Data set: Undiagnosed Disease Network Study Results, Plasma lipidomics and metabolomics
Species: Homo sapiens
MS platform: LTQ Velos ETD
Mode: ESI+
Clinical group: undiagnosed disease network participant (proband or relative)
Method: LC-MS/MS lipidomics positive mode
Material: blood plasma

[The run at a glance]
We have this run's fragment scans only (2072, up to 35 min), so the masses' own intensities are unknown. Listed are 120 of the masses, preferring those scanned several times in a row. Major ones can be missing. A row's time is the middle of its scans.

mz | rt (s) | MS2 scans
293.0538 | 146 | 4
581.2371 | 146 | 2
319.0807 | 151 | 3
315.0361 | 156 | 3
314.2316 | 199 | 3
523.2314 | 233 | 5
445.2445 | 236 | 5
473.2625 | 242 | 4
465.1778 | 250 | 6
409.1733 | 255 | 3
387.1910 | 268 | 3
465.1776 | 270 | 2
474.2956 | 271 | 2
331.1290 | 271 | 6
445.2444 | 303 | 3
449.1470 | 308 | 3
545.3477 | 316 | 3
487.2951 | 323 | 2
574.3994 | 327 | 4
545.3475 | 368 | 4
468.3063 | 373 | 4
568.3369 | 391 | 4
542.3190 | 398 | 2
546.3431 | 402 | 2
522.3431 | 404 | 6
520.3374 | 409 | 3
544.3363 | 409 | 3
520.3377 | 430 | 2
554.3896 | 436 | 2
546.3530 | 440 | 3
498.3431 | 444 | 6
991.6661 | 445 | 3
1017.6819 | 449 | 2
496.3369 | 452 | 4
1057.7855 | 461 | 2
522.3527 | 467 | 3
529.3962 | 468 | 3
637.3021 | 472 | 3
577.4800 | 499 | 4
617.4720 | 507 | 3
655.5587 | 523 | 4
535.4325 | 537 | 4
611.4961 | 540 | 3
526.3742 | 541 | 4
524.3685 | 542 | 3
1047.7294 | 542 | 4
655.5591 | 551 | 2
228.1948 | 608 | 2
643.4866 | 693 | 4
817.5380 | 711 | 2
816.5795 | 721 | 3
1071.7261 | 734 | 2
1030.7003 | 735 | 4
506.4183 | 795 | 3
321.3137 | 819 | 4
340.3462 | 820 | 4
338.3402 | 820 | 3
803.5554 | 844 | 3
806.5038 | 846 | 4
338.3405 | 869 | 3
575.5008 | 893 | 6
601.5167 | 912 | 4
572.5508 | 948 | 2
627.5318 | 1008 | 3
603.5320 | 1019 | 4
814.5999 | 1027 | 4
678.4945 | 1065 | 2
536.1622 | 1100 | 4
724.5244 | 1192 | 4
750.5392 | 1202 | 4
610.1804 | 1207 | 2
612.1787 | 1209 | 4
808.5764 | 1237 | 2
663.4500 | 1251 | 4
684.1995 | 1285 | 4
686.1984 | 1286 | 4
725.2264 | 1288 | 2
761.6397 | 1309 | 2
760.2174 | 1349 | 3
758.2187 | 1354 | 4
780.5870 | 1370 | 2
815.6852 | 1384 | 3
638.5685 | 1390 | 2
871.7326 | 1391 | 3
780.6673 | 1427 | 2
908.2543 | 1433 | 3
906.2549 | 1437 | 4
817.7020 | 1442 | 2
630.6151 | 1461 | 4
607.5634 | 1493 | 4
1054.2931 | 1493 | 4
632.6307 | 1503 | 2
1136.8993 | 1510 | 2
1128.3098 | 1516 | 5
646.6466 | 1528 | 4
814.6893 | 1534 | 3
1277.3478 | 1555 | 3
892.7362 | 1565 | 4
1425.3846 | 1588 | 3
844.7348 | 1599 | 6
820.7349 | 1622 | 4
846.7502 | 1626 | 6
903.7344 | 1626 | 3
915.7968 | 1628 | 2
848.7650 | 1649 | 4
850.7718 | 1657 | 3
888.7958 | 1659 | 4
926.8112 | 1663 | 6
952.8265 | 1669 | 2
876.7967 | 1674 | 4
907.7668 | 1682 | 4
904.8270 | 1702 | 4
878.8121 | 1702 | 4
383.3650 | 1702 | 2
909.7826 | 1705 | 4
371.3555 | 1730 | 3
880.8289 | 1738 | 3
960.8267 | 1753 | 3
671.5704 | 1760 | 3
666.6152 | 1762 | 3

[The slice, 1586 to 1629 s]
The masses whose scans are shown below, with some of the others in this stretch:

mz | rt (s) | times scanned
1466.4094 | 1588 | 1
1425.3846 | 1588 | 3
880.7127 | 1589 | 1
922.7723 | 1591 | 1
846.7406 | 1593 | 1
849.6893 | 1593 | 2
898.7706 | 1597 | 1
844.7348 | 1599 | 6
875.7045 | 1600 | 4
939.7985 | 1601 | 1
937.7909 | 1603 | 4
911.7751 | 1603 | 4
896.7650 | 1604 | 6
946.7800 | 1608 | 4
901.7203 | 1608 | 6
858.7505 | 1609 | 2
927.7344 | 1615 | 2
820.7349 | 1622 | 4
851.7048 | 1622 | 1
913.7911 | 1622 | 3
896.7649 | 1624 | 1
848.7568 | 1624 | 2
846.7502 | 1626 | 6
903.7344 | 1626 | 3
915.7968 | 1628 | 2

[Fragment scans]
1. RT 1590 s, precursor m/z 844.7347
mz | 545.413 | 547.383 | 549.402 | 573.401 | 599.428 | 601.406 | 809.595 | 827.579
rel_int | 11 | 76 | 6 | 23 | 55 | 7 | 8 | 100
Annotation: The ion is C53H98NO6+. A better scan would help confirm this. Some main peaks are unassigned, so the spectrum may be mixed.

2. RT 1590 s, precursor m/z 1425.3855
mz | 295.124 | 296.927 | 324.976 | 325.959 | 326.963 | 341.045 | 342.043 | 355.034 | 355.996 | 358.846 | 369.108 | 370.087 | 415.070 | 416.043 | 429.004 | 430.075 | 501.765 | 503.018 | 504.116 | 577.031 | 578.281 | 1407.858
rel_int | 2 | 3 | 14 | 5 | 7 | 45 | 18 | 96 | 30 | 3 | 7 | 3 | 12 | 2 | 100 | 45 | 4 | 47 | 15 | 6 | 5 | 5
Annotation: Likely siloxane background ion. A better scan would help confirm this.

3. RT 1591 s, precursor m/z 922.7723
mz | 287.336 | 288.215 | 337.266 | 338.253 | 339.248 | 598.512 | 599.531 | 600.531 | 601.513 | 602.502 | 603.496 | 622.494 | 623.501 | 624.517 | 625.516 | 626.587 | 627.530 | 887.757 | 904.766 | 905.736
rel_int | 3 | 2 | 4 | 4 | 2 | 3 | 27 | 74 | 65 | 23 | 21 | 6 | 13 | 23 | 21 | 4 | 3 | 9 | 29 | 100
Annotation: Tentative composition C59H102NO6+. The selected precursor is its M+2 isotope peak.

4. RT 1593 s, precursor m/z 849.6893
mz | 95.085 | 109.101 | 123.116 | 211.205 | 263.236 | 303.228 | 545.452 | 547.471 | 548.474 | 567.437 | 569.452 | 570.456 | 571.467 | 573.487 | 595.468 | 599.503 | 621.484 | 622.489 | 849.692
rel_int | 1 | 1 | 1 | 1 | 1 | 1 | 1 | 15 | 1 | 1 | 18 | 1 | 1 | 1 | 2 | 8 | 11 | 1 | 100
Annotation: Tentative composition C53H94NaO6+.
Assigned peaks: 95.085 C7H11+; 109.101 C8H13+; 211.205 C14H27O+; 263.236 C18H31O+; 303.228 C18H32NaO2+; 547.471 C35H63O4+; 573.487 C37H65O4+; 599.503 C39H67O4+; 621.484 C39H66NaO4+; 849.692 precursor

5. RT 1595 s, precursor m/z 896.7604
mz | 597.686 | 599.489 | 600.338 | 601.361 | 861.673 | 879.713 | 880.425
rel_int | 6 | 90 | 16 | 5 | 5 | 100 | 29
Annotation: Tentative composition C57H102NO6+. Some main peaks are unassigned, so the spectrum may be mixed.

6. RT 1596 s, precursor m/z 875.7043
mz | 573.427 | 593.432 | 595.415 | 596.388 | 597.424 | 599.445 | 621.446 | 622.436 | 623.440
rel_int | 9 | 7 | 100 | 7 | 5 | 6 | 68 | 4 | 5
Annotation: The ion is C55H96NaO6+. A better scan would help confirm this.

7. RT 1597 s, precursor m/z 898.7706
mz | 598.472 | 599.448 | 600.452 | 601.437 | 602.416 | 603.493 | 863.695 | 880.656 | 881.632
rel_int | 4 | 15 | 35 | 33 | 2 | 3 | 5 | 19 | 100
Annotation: Tentative composition C57H102NO6+. The selected precursor is its M+2 isotope peak.

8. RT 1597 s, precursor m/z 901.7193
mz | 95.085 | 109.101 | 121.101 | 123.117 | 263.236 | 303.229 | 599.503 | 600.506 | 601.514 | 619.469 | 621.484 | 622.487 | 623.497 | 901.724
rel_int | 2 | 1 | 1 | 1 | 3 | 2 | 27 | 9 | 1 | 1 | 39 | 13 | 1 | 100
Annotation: Tentative composition C57H98NaO6+.
Assigned peaks: 95.085 C7H11+; 263.236 C18H31O+; 303.229 C18H32NaO2+; 599.503 C39H67O4+; 901.724 precursor

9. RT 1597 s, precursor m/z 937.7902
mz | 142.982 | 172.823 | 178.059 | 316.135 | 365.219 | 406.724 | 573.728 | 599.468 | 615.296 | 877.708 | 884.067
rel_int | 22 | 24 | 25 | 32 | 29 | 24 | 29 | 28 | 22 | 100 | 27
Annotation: Tentative composition C59H105N2O6+. This ion alone may not settle the call.

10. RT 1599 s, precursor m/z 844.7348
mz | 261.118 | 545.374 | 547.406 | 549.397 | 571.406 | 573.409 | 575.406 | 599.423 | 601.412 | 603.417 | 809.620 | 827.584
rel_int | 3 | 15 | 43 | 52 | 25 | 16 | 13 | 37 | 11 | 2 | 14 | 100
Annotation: The ion is C53H98NO6+. A better scan would help confirm this. Some main peaks are unassigned, so the spectrum may be mixed.

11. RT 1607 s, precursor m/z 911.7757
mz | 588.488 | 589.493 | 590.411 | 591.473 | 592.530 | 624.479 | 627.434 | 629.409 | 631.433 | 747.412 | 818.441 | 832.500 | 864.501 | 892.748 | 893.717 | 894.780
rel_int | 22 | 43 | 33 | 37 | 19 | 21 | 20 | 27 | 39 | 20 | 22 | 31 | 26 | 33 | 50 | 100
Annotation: Tentative composition C57H103N2O6+. This ion alone may not settle the call.

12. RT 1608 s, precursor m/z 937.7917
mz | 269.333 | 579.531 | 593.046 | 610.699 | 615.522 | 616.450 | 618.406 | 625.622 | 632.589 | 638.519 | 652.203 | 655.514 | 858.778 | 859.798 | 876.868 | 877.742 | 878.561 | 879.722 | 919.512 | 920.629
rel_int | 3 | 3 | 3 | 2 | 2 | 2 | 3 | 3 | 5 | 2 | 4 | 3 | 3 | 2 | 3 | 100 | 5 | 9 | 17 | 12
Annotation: Tentative composition C59H105N2O6+. This ion alone may not settle the call.

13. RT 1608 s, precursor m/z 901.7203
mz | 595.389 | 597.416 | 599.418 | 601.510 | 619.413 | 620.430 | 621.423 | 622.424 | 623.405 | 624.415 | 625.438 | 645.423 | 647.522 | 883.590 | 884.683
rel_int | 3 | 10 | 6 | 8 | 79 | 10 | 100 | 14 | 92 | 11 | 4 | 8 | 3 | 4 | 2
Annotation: The ion is C57H98NaO6+. A better scan would help confirm this.

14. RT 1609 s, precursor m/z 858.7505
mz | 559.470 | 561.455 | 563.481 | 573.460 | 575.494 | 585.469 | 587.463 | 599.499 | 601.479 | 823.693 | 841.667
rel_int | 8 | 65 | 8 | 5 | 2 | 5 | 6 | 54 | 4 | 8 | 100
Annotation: Tentative composition C54H100NO6+.

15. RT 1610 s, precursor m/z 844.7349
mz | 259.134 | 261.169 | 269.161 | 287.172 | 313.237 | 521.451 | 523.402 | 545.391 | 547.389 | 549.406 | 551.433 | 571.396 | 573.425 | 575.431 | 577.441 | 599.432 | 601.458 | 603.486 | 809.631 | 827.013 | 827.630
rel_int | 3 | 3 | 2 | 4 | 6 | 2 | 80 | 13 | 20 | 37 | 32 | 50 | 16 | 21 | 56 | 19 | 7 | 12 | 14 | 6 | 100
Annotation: Tentative composition C53H98NO6+.

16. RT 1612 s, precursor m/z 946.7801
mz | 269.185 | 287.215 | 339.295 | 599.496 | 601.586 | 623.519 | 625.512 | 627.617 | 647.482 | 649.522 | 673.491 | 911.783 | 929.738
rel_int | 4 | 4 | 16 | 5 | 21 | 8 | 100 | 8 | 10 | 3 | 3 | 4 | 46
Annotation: The ion is C61H104NO6+.

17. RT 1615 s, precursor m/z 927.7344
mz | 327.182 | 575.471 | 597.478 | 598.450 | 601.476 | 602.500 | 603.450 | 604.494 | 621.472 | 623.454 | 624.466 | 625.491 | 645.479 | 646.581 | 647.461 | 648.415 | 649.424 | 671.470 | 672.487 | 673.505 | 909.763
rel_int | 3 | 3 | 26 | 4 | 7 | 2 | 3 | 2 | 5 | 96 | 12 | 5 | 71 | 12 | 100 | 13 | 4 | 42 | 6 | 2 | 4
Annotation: The ion is C59H100NaO6+. A better scan would help confirm this.

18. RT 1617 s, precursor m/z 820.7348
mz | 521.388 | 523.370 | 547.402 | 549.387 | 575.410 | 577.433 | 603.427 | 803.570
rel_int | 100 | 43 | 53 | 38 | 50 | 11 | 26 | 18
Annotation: The ion is C51H98NO6+. A better scan would help confirm this. Some main peaks are unassigned, so the spectrum may be mixed.

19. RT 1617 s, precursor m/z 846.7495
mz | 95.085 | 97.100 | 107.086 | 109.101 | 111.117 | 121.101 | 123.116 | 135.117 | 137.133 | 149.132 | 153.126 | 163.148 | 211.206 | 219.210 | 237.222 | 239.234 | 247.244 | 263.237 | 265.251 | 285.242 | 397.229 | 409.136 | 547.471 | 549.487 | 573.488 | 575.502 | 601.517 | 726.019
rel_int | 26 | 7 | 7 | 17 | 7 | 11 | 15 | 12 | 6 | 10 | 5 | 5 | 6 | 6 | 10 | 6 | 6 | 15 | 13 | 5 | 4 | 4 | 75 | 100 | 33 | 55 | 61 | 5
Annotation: Lipid: TG 50:3 (C53H96O6, [M+NH4]+). Sum composition; the individual chains are not resolved.
Assigned peaks: 95.085 C7H11+; 97.100 C7H13+; 107.086 C8H11+; 109.101 C8H13+; 111.117 C8H15+; 121.101 C9H13+; 123.116 C9H15+; 135.117 C10H15+; 137.133 C10H17+; 149.132 C11H17+; 153.126 C10H17O+; 163.148 C12H19+; 211.206 C14H27O+; 219.210 C16H27+; 263.237 C18H31O+; 265.251 C18H33O+; 285.242 C17H33O3+; 547.471 C35H63O4+; 549.487 C35H65O4+; 573.488 C37H65O4+; 575.502 C37H67O4+; 601.517 C39H69O4+

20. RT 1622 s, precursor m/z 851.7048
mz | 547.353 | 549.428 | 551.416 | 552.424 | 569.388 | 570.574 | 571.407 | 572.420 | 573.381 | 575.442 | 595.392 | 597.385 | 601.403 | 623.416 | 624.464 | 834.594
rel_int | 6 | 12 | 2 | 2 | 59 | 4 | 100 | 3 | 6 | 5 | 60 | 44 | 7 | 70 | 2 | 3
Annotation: Appears at about the same time as scan 19, and together they fit one molecule, C53H96O6, as [M+NH4]+ there and [M+Na]+ here. That would make the ion C53H96NaO6+.

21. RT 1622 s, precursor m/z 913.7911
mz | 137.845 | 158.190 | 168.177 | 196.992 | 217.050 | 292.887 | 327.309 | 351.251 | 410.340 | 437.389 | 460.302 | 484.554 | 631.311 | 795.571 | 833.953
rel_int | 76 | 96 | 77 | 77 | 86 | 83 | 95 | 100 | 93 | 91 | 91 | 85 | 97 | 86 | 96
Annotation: Tentative composition C57H105N2O6+. This ion alone may not settle the call.

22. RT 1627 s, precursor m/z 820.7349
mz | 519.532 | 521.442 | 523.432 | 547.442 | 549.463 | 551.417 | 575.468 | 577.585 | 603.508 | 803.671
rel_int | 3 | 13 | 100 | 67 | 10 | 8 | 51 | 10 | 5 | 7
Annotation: Tentative composition C51H98NO6+.

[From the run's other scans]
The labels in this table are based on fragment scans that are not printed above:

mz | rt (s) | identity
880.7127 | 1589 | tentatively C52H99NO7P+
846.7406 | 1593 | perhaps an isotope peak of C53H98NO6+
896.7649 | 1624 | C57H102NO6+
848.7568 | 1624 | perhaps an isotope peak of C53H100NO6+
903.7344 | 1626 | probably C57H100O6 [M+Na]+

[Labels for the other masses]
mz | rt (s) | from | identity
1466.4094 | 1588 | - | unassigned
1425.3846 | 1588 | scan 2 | probably a siloxane background ion
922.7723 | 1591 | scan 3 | perhaps an isotope peak of C59H102NO6+
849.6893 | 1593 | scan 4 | tentatively C53H94NaO6+
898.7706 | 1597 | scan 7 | perhaps an isotope peak of C57H102NO6+
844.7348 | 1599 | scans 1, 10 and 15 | probably C53H98NO6+ (the spectrum may be mixed)
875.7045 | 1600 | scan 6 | probably C55H96NaO6+
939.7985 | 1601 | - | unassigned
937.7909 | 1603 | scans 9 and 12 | tentatively C59H105N2O6+
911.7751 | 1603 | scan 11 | tentatively C57H103N2O6+
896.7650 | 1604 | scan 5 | tentatively C57H102NO6+ (the spectrum may be mixed)
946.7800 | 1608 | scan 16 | probably C61H104NO6+
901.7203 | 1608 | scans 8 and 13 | tentatively C57H98NaO6+
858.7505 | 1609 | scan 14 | tentatively C54H100NO6+
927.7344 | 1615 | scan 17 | probably C59H100NaO6+
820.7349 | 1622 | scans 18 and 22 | probably C51H98NO6+ (the spectrum may be mixed)
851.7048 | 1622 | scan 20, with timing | probably [M+Na]+ of the molecule that gives 846.7502 (TG 50:3)
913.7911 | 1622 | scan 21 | tentatively C57H105N2O6+
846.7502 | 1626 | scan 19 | TG 50:3, C53H96O6 [M+NH4]+
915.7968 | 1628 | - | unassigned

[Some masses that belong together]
- At 1626 s, 2 masses probably come from one molecule, TG 50:3 (C53H96O6): 846.7502 [M+NH4]+ and 851.7048 [M+Na]+.